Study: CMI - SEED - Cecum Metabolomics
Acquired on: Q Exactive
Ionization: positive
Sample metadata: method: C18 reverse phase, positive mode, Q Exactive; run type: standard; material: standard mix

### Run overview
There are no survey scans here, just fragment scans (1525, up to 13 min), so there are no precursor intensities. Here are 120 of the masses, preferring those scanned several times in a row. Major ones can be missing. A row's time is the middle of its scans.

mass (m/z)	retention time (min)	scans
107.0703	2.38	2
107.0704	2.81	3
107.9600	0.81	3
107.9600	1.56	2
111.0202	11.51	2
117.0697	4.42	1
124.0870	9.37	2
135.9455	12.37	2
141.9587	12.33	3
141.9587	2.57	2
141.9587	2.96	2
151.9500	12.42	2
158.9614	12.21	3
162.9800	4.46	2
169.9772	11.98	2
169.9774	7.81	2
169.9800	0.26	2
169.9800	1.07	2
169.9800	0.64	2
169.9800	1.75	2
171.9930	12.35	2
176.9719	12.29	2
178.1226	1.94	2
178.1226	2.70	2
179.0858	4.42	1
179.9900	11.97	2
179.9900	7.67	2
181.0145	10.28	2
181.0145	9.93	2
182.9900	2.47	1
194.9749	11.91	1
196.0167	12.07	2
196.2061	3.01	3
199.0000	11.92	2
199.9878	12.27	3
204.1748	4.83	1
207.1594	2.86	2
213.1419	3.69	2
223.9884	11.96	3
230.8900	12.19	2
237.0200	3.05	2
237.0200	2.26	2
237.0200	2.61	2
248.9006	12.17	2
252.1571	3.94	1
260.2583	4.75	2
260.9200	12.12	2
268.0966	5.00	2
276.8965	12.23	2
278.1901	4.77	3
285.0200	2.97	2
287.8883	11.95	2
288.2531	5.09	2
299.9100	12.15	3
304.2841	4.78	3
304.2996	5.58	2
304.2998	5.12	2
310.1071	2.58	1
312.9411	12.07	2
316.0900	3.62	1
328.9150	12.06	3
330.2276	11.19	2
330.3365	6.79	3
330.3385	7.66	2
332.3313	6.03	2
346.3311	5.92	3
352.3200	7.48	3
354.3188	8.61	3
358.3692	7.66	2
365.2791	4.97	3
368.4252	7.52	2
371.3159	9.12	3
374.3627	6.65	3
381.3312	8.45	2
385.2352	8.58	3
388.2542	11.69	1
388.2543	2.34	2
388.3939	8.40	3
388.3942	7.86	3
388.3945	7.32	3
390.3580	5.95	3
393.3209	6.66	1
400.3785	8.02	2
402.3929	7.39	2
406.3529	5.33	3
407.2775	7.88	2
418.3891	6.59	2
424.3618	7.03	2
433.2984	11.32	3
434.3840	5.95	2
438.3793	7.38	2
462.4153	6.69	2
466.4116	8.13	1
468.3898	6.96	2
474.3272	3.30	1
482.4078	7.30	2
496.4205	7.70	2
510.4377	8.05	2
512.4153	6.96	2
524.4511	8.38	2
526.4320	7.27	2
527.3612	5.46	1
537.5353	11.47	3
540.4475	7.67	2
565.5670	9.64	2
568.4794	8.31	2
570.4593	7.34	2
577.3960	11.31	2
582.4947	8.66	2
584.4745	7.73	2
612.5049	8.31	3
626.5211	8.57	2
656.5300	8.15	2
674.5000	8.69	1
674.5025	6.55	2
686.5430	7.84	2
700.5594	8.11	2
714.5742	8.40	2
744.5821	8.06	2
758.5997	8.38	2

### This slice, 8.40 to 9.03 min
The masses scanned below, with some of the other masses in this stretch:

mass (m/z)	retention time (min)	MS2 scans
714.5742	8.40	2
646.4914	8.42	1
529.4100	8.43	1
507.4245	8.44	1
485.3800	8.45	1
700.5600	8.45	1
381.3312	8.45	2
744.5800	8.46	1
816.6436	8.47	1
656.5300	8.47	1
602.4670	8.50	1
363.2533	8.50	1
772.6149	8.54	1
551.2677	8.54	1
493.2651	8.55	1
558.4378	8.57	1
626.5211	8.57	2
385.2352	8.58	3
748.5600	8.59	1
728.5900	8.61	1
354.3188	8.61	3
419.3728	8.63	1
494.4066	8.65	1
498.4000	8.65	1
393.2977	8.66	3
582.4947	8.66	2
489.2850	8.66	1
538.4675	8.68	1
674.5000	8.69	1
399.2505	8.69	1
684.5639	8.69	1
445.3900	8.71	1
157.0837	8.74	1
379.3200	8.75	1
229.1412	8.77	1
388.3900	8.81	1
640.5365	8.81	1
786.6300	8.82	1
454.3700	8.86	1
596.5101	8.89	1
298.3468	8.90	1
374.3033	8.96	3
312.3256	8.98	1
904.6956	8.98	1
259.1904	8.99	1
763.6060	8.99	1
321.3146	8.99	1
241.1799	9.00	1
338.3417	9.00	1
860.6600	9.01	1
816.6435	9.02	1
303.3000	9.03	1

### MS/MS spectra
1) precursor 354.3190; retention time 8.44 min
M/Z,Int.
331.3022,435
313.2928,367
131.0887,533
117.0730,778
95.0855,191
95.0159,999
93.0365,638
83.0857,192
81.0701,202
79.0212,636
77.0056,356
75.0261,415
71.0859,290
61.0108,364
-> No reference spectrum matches. No confident formula. Low-mass fragments fit 95.0855 C7H11+, 83.0857 C6H11+, 81.0701 C6H9+, 71.0859 C5H11+.

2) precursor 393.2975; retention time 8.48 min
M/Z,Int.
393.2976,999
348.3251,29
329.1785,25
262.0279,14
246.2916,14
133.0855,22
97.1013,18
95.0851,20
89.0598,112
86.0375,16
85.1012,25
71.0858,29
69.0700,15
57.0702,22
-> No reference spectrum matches. No confident formula. Low-mass fragments fit 97.1013 C7H13+, 95.0851 C7H11+, 89.0598 C4H9O2+, 85.1012 C6H13+, 71.0858 C5H11+, 69.0700 C5H9+, 57.0702 C4H9+.

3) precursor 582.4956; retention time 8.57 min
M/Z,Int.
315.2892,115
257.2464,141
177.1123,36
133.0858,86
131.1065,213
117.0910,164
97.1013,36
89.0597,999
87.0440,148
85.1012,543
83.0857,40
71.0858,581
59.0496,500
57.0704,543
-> Likely formula C31H64O8 ([M+NH4]+, ion C31H68NO8+). (p = 0.99). Class: Organooxygen compounds.
Chance of each structure for C31H64O8 [M+NH4]+: CCCCCCCCCCCCOCC(C)OCC(C)OCC(C)OCC(C)OCC(C)OCCOCCO, p=9%; CCCCCCCCCCCCCOCC(C)OCC(C)OCC(C)OCC(C)OCCOCCOCCO, p=4%; not listed, p=87%
Peak formulas, by exact mass: 57.0704 = C4H9+; 59.0496 = C3H7O+; 71.0858 = C5H11+; 85.1012 = C6H13+; 87.0440 = C4H7O2+; 117.0910 = C6H13O2+; 131.1065 = C7H15O2+; 315.2892 = C19H39O3+

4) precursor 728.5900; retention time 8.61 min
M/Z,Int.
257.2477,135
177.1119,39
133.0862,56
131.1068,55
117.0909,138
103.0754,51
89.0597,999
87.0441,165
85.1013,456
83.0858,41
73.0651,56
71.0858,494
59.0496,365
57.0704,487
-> [M+NH4]+ of C38H78O11; a weak lead is CCCCCCCCCCCCCCCCCCOCCOCCOCCOCCOCCOCCOCCOCCOCCOCCO or something close to it. (p = 0.52). Class: Organooxygen compounds.
Chance of each structure for C38H78O11 [M+NH4]+: CCCCCCCCCCCCCCCCCCOCCOCCOCCOCCOCCOCCOCCOCCOCCOCCO, p=39%; not listed, p=61%
Peak formulas, by exact mass: 57.0704 = C4H9+; 59.0496 = C3H7O+; 71.0858 = C5H11+; 73.0651 = C4H9O+; 83.0858 = C6H11+; 85.1013 = C6H13+; 87.0441 = C4H7O2+; 103.0754 = C5H11O2+; 117.0909 = C6H13O2+; 131.1068 = C7H15O2+; 257.2477 = C16H33O2+

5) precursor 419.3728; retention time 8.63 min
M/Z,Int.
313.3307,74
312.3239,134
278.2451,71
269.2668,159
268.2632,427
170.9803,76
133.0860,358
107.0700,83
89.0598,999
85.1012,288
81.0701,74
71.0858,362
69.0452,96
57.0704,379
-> Likely formula C24H50O5 ([M+H]+, ion C24H51O5+). (p = 0.83).
Chance of each structure for C24H50O5 [M+H]+: 2-[2-[2-(2-hexadecoxyethoxy)ethoxy]ethoxy]ethanol, CCCCCCCCCCCCCCCCOCCOCCOCCOCCO, p=46%; 2-[2-(3-hexadecoxy-2-methoxypropoxy)ethoxy]ethanol, CCCCCCCCCCCCCCCCOCC(COCCOCCO)OC, p=9%; 1-[2-[2-[2-(2-octoxyethoxy)ethoxy]ethoxy]ethoxy]octane, CCCCCCCCOCCOCCOCCOCCOCCCCCCCC, p=4%; not listed, p=41%
Peak formulas, by exact mass: 57.0704 = C4H9+; 71.0858 = C5H11+; 81.0701 = C6H9+; 85.1012 = C6H13+; 107.0700 = C4H11O3+

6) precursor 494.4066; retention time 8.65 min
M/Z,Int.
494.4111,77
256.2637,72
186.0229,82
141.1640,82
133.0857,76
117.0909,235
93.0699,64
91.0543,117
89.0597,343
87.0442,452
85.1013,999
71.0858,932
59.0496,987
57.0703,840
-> Likely formula C26H52O7 ([M+NH4]+, ion C26H56NO7+). (p = 0.80).
Peak formulas, by exact mass: 57.0703 = C4H9+; 59.0496 = C3H7O+; 71.0858 = C5H11+; 85.1013 = C6H13+; 87.0442 = C4H7O2+; 91.0543 = C7H7+; 93.0699 = C7H9+; 117.0909 = C6H13O2+; 141.1640 = C10H21+; 256.2637 = C16H34NO+; 494.4111 = C26H56NO7+ (precursor)

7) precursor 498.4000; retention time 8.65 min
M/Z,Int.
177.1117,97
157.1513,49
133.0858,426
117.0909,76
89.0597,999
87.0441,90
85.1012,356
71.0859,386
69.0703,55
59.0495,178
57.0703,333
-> [M+NH4]+ of C25H52O8; a weak lead is CCCCCCCCCCCOCCOCCOCCOCCOCCOCCOCCO or something close to it. (p = 0.52). Class: Organooxygen compounds.
Peak formulas, by exact mass: 57.0703 = C4H9+; 59.0495 = C3H7O+; 69.0703 = C5H9+; 71.0859 = C5H11+; 85.1012 = C6H13+; 87.0441 = C4H7O2+; 89.0597 = C4H9O2+; 117.0909 = C6H13O2+; 133.0858 = C6H13O3+; 177.1117 = C8H17O4+

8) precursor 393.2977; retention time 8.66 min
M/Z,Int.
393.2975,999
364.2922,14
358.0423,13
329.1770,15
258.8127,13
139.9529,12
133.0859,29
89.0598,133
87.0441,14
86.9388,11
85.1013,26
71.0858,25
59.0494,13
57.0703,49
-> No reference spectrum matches. No confident formula. Low-mass fragments fit 133.0859 C6H13O3+, 89.0598 C4H9O2+, 87.0441 C4H7O2+, 85.1013 C6H13+, 71.0858 C5H11+, 59.0494 C3H7O+, 57.0703 C4H9+.

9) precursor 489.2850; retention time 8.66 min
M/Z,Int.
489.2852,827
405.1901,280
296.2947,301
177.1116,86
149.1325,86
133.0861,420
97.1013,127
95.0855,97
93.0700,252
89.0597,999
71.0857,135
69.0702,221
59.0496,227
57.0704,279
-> Ion formula probably C28H41O7+. (p = 0.63).
Peak formulas, by exact mass: 57.0704 = C4H9+; 59.0496 = C3H7O+; 69.0702 = C5H9+; 71.0857 = C5H11+; 93.0700 = C7H9+; 95.0855 = C7H11+; 97.1013 = C7H13+; 149.1325 = C11H17+; 405.1901 = C22H29O7+ (C6H12 lost); 489.2852 = C28H41O7+ (precursor)

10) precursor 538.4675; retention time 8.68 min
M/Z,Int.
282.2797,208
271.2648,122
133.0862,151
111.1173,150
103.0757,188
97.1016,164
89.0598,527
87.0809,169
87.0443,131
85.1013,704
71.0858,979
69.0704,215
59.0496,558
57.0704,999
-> Ion formula C29H64NO7+; adduct and structure open. (p = 0.93). Class: Organooxygen compounds.
Peak formulas, by exact mass: 57.0704 = C4H9+; 59.0496 = C3H7O+; 69.0704 = C5H9+; 71.0858 = C5H11+; 85.1013 = C6H13+; 87.0443 = C4H7O2+; 87.0809 = C5H11O+; 97.1016 = C7H13+; 103.0757 = C5H11O2+; 111.1173 = C8H15+; 282.2797 = C18H36NO+

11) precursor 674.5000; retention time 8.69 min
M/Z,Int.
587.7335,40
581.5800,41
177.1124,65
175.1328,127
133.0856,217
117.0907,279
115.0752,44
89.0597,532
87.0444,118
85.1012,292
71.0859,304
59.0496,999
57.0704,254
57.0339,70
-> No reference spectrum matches. No confident formula. Low-mass fragments fit 133.0856 C6H13O3+, 117.0907 C6H13O2+, 89.0597 C4H9O2+, 87.0444 C4H7O2+, 85.1012 C6H13+, 71.0859 C5H11+, 59.0496 C3H7O+, 57.0704 C4H9+, 57.0339 C3H5O+.

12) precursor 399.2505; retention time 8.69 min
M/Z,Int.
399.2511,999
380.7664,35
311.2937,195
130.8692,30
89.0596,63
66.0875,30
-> Ion formula probably C18H40O7P+.

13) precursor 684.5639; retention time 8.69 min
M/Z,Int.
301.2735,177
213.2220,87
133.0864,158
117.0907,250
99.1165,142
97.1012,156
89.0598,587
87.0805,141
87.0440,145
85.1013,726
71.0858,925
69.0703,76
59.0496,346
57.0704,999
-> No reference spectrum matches. No confident formula. Low-mass fragments fit 133.0864 C6H13O3+, 117.0907 C6H13O2+, 99.1165 C7H15+, 97.1012 C7H13+, 89.0598 C4H9O2+, 87.0805 C5H11O+, 87.0440 C4H7O2+, 85.1013 C6H13+, 71.0858 C5H11+, 69.0703 C5H9+, 59.0496 C3H7O+, 57.0704 C4H9+.

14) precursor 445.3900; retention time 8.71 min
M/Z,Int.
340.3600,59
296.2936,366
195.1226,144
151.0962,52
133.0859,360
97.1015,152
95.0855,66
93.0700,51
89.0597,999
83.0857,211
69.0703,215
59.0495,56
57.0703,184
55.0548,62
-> [M+H]+ of C26H52O5; a weak lead is 2-[2-[2-(2-octadec-9-enoxyethoxy)ethoxy]ethoxy]ethanol, CCCCCCCCC=CCCCCCCCCOCCOCCOCCOCCO or something close to it. (p = 0.56). Class: Organooxygen compounds.
Peak formulas, by exact mass: 55.0548 = C4H7+; 57.0703 = C4H9+; 59.0495 = C3H7O+; 69.0703 = C5H9+; 83.0857 = C6H11+; 93.0700 = C7H9+; 95.0855 = C7H11+; 97.1015 = C7H13+; 151.0962 = C6H15O4+; 195.1226 = C8H19O5+

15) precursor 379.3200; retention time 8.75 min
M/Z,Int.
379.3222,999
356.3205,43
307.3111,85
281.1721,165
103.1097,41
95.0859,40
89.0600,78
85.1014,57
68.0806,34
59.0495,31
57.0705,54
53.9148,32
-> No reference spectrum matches. No confident formula. Low-mass fragments fit 95.0859 C7H11+, 89.0600 C4H9O2+, 85.1014 C6H13+, 59.0495 C3H7O+.

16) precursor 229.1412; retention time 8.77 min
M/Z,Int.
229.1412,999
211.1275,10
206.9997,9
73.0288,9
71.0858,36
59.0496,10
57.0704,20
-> Ion formula probably C10H22NaO4+. The call may need more than this one scan. (p = 0.60).
Peak formulas, by exact mass: 57.0704 = C4H9+; 59.0496 = C3H7O+; 71.0858 = C5H11+; 73.0288 = C3H5O2+; 229.1412 = C10H22NaO4+ (precursor)

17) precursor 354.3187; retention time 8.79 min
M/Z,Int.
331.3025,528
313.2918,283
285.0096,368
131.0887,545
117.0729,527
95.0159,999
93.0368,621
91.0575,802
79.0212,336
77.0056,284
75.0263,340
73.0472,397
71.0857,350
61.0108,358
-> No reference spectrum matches. No confident formula. Low-mass fragments fit 71.0857 C5H11+.

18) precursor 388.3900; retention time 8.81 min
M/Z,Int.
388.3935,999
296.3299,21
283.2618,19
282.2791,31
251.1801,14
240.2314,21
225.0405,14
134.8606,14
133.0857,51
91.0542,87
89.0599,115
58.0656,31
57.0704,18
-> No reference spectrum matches. No confident formula. Low-mass fragments fit 133.0857 C6H13O3+, 91.0542 C7H7+, 89.0599 C4H9O2+, 58.0656 C3H8N+, 57.0704 C4H9+.

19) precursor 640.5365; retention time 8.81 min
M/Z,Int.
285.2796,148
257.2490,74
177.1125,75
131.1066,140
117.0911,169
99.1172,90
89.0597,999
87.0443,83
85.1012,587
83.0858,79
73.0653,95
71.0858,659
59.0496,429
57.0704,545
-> Likely formula C34H70O9 ([M+NH4]+, ion C34H74NO9+). (p = 0.91). Class: Organooxygen compounds.
Chance of each structure for C34H70O9 [M+NH4]+: CCCCCCCCCCCCOCC(C)OCC(C)OCC(C)OCC(C)OCC(C)OCC(C)OCCOCCO, p=24%; CCCCCCCCCCCCCOCC(C)OCC(C)OCC(C)OCC(C)OCC(C)OCCOCCOCCO, p=4%; not listed, p=72%
Peak formulas, by exact mass: 57.0704 = C4H9+; 59.0496 = C3H7O+; 71.0858 = C5H11+; 73.0653 = C4H9O+; 83.0858 = C6H11+; 85.1012 = C6H13+; 87.0443 = C4H7O2+; 99.1172 = C7H15+; 117.0911 = C6H13O2+; 131.1066 = C7H15O2+; 285.2796 = C18H37O2+

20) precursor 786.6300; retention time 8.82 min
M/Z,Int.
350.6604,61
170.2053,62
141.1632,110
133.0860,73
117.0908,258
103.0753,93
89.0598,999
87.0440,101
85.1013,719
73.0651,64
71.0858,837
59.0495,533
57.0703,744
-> Likely formula C41H84O12 ([M+NH4]+, ion C41H88NO12+). (p = 0.91). Class: Organooxygen compounds.
Chance of each structure for C41H84O12 [M+NH4]+: CCCCCCCCCCCCOCC(C)OCC(C)OCC(C)OCC(C)OCC(C)OCC(C)OCC(C)OCCOCCOCCOCCO (in silico), p=9%; CCCCCCCCCCCCCCOCC(C)OCC(C)OCC(C)OCC(C)OCC(C)OCCOCCOCCOCCOCCOCCO, p=7%; CCCCCCCCCCCCCOCC(C)OCC(C)OCC(C)OCC(C)OCC(C)OCC(C)OCCOCCOCCOCCOCCO, p=7%; not listed, p=77%
Peak formulas, by exact mass: 57.0703 = C4H9+; 59.0495 = C3H7O+; 71.0858 = C5H11+; 73.0651 = C4H9O+; 85.1013 = C6H13+; 87.0440 = C4H7O2+; 103.0753 = C5H11O2+; 117.0908 = C6H13O2+; 141.1632 = C10H21+

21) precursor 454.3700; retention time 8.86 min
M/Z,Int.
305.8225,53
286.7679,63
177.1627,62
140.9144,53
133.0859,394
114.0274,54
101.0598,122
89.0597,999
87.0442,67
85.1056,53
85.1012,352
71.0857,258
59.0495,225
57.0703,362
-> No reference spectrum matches. No confident formula. Low-mass fragments fit 133.0859 C6H13O3+, 101.0598 C5H9O2+, 89.0597 C4H9O2+, 87.0442 C4H7O2+, 85.1012 C6H13+, 71.0857 C5H11+, 59.0495 C3H7O+, 57.0703 C4H9+.

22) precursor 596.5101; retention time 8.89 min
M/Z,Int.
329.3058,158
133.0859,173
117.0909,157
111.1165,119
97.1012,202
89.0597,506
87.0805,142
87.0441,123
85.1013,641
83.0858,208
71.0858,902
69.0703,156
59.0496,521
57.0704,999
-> Likely formula C32H66O8 ([M+NH4]+, ion C32H70NO8+). (p = 0.81). Class: Organooxygen compounds.
Chance of each structure for C32H66O8 [M+NH4]+: CCCCCCCCCCCCCCCCCCOCCOCCOCCOCCOCCOCCOCCO, p=49%; not listed, p=51%
Peak formulas, by exact mass: 57.0704 = C4H9+; 59.0496 = C3H7O+; 69.0703 = C5H9+; 71.0858 = C5H11+; 83.0858 = C6H11+; 85.1013 = C6H13+; 87.0441 = C4H7O2+; 87.0805 = C5H11O+; 97.1012 = C7H13+; 111.1165 = C8H15+; 117.0909 = C6H13O2+

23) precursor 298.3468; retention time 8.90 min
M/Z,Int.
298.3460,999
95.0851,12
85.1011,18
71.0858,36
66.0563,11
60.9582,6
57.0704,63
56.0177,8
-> Ion formula C20H44N+; adduct and structure open. (p = 1.00). Class: Organonitrogen compounds.
Peak formulas, by exact mass: 57.0704 = C4H9+; 71.0858 = C5H11+; 85.1011 = C6H13+; 298.3460 = C20H44N+ (precursor)

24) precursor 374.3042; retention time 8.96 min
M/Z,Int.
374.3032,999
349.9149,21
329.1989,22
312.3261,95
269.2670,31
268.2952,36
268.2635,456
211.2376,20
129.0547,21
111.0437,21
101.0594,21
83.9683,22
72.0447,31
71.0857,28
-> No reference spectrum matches. Candidate ion formulas, none certain: C24H40NO2+ 0.36. Low-mass fragments fit 72.0447 C3H6NO+, 71.0857 C5H11+.

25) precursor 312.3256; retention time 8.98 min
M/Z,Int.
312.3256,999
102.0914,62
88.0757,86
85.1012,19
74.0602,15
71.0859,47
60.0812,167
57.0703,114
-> Ion formula C20H42NO+; adduct and structure open. (p = 0.99). Class: Fatty Acyls.
Peak formulas, by exact mass: 57.0703 = C4H9+; 60.0812 = C3H10N+; 71.0859 = C5H11+; 74.0602 = C3H8NO+; 85.1012 = C6H13+; 88.0757 = C4H10NO+; 102.0914 = C5H12NO+; 312.3256 = C20H42NO+ (precursor)

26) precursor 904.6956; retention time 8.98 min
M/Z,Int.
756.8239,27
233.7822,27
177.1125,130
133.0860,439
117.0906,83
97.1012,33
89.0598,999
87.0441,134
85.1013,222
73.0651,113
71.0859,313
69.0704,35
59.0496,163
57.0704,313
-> [M+NH4]+ of C46H94O15; a weak lead is CCCCCCCCCCCCCCCCCCOCCOCCOCCOCCOCCOCCOCCOCCOCCOCCOCCOCCOCCOCCO or something close to it. (p = 0.63).
Peak formulas, by exact mass: 57.0704 = C4H9+; 59.0496 = C3H7O+; 71.0859 = C5H11+; 73.0651 = C4H9O+; 85.1013 = C6H13+; 87.0441 = C4H7O2+; 89.0598 = C4H9O2+; 117.0906 = C6H13O2+; 133.0860 = C6H13O3+; 177.1125 = C8H17O4+

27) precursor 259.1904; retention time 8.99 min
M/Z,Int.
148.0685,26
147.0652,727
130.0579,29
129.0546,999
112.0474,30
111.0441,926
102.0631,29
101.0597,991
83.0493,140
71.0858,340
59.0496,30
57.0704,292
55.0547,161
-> [M+H]+ of C14H26O4; probably Mono(2-ethylhexyl) adipate, CCCCC(CC)COC(=O)CCCCC(=O)O or a near isomer. (p = 0.83). Class: Fatty Acyls.
Chance of each structure for C14H26O4 [M+H]+: Mono(2-ethylhexyl) adipate, CCCCC(CC)COC(=O)CCCCC(=O)O, p=40%; Diisobutyl adipate, CC(C)COC(=O)CCCCC(=O)OCC(C)C, p=4%; not listed, p=56%
Peak formulas, by exact mass: 55.0547 = C4H7+; 57.0704 = C4H9+; 71.0858 = C5H11+; 83.0493 = C5H7O+; 101.0597 = C5H9O2+; 111.0441 = C6H7O2+; 129.0546 = C6H9O3+; 147.0652 = C6H11O4+

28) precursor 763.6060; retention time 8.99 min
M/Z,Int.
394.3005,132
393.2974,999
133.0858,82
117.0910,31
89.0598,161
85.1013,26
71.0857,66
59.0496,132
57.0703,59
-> Likely Di(2-ethylhexyl) adipate, CCCCC(CC)COC(=O)CCCCC(=O)OCC(CC)CCCC (C22H42O4, [2M+Na]+). (p = 0.81). Class: Fatty Acyls. This ion alone may not settle the call.
Peak formulas, by exact mass: 57.0703 = C4H9+ (*CCCC); 59.0496 = C3H7O+; 71.0857 = C5H11+; 393.2974 = C22H42NaO4+

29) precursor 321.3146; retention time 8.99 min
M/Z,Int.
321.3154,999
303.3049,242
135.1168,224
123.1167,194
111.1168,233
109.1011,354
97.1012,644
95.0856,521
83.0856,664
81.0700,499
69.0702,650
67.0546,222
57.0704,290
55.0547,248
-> Ion formula C22H41O+; adduct and structure open. (p = 1.00). Class: Fatty Acyls.
Peak formulas, by exact mass: 55.0547 = C4H7+; 57.0704 = C4H9+; 67.0546 = C5H7+; 69.0702 = C5H9+; 81.0700 = C6H9+; 83.0856 = C6H11+; 95.0856 = C7H11+; 97.1012 = C7H13+; 109.1011 = C8H13+; 111.1168 = C8H15+; 123.1167 = C9H15+; 135.1168 = C10H15+; 303.3049 = C22H39+ (H2O lost); 321.3154 = C22H41O+ (precursor)

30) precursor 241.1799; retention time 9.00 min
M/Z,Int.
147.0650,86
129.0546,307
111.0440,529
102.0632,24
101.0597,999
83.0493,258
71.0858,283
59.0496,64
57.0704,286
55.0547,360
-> Appears at about the same time as scan 27, and together they fit one molecule, C14H26O4, as [M+H]+ there and [M+H-H2O]+ here. That would make the ion C14H25O3+.
Peak formulas, by exact mass: 55.0547 = C4H7+; 57.0704 = C4H9+; 59.0496 = C3H7O+; 71.0858 = C5H11+; 83.0493 = C5H7O+; 101.0597 = C5H9O2+; 111.0440 = C6H7O2+; 129.0546 = C6H9O3+

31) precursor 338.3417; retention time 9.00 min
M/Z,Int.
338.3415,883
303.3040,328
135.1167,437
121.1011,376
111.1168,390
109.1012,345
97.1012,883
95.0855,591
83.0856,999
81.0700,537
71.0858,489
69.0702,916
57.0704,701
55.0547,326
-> FA 22:1 amide, C22H43NO, [M+H]+ (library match). The chain is known only by its carbons and double bonds. (fatty acid amide).
Peak formulas, by exact mass: 55.0547 = C4H7+; 57.0704 = C4H9+; 69.0702 = C5H9+; 71.0858 = C5H11+; 81.0700 = C6H9+; 83.0856 = C6H11+; 95.0855 = C7H11+; 97.1012 = C7H13+; 109.1012 = C8H13+; 111.1168 = C8H15+; 121.1011 = C9H13+; 135.1167 = C10H15+; 303.3040 = C22H39+ (H2O + NH3 lost); 338.3415 = C22H44NO+ (precursor)

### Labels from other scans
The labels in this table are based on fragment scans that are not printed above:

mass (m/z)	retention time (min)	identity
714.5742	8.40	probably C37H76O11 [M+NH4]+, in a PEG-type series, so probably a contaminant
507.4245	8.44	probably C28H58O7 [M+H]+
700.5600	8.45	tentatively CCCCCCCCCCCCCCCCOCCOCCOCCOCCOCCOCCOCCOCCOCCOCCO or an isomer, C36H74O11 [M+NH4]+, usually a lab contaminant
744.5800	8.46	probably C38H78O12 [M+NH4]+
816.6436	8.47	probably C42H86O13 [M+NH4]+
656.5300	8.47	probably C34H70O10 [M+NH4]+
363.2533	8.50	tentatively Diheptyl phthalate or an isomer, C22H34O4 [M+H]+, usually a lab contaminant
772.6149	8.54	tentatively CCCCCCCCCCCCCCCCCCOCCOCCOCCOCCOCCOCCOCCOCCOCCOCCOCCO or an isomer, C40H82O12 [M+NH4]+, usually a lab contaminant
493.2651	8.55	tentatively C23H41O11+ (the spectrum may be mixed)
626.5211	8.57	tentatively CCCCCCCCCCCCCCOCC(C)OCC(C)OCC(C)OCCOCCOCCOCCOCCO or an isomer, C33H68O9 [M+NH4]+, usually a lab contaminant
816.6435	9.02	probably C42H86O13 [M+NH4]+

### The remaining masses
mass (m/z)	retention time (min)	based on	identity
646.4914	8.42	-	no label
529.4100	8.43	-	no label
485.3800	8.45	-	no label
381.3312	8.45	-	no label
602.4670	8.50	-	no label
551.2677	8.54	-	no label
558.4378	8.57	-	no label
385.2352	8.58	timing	probably [M+Na]+ of the molecule that gives 363.2533 (tentatively Diheptyl phthalate or an isomer), usually a lab contaminant
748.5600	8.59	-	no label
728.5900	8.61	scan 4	tentatively CCCCCCCCCCCCCCCCCCOCCOCCOCCOCCOCCOCCOCCOCCOCCOCCO or an isomer, C38H78O11 [M+NH4]+, usually a lab contaminant
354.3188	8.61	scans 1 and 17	no label
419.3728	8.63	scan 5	probably C24H50O5 [M+H]+
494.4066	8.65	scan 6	probably C26H52O7 [M+NH4]+
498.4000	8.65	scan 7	tentatively CCCCCCCCCCCOCCOCCOCCOCCOCCOCCOCCO or an isomer, C25H52O8 [M+NH4]+, usually a lab contaminant
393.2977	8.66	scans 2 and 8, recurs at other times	no label (perhaps background, or a peak's tail)
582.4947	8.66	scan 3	probably C31H64O8 [M+NH4]+, in a PEG-type series, so probably a contaminant
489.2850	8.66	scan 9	tentatively C28H41O7+
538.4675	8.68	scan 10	C29H64NO7+, in a PEG-type series, so probably a contaminant
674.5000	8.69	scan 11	no label
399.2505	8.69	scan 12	tentatively C18H40O7P+
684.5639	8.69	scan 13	no label
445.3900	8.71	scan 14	tentatively 2-[2-[2-(2-octadec-9-enoxyethoxy)ethoxy]ethoxy]ethanol or an isomer, C26H52O5 [M+H]+, usually a lab contaminant
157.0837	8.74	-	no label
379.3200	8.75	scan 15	no label
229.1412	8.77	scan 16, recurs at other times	tentatively C10H22NaO4+ (perhaps background, or a peak's tail)
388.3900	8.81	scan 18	no label
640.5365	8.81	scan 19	probably C34H70O9 [M+NH4]+
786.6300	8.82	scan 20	probably C41H84O12 [M+NH4]+
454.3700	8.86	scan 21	no label
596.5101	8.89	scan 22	probably C32H66O8 [M+NH4]+
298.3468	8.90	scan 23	C20H44N+
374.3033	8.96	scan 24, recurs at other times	no label (perhaps background, or a peak's tail)
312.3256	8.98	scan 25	C20H42NO+
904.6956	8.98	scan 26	tentatively CCCCCCCCCCCCCCCCCCOCCOCCOCCOCCOCCOCCOCCOCCOCCOCCOCCOCCOCCOCCO or an isomer, C46H94O15 [M+NH4]+, usually a lab contaminant
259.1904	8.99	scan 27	likely Mono(2-ethylhexyl) adipate or an isomer, C14H26O4 [M+H]+, usually a lab contaminant
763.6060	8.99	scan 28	likely Di(2-ethylhexyl) adipate, C22H42O4 [2M+Na]+, usually a lab contaminant
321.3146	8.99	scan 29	C22H41O+
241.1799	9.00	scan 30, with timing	probably [M+H-H2O]+ of the molecule that gives 259.1904 (likely Mono(2-ethylhexyl) adipate or an isomer), usually a lab contaminant
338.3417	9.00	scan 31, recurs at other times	putatively FA 22:1 amide, C22H43NO [M+H]+, usually a lab contaminant (perhaps background, or a peak's tail)
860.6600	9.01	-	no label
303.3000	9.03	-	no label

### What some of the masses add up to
- At 8.50 min, 2 masses probably come from one molecule, tentatively Diheptyl phthalate or an isomer (C22H34O4), usually a lab contaminant: 363.2533 [M+H]+ and 385.2352 [M+Na]+.
- At 8.99 min, 2 masses probably come from one molecule, likely Mono(2-ethylhexyl) adipate or an isomer (C14H26O4), usually a lab contaminant: 259.1904 [M+H]+ and 241.1799 [M+H-H2O]+.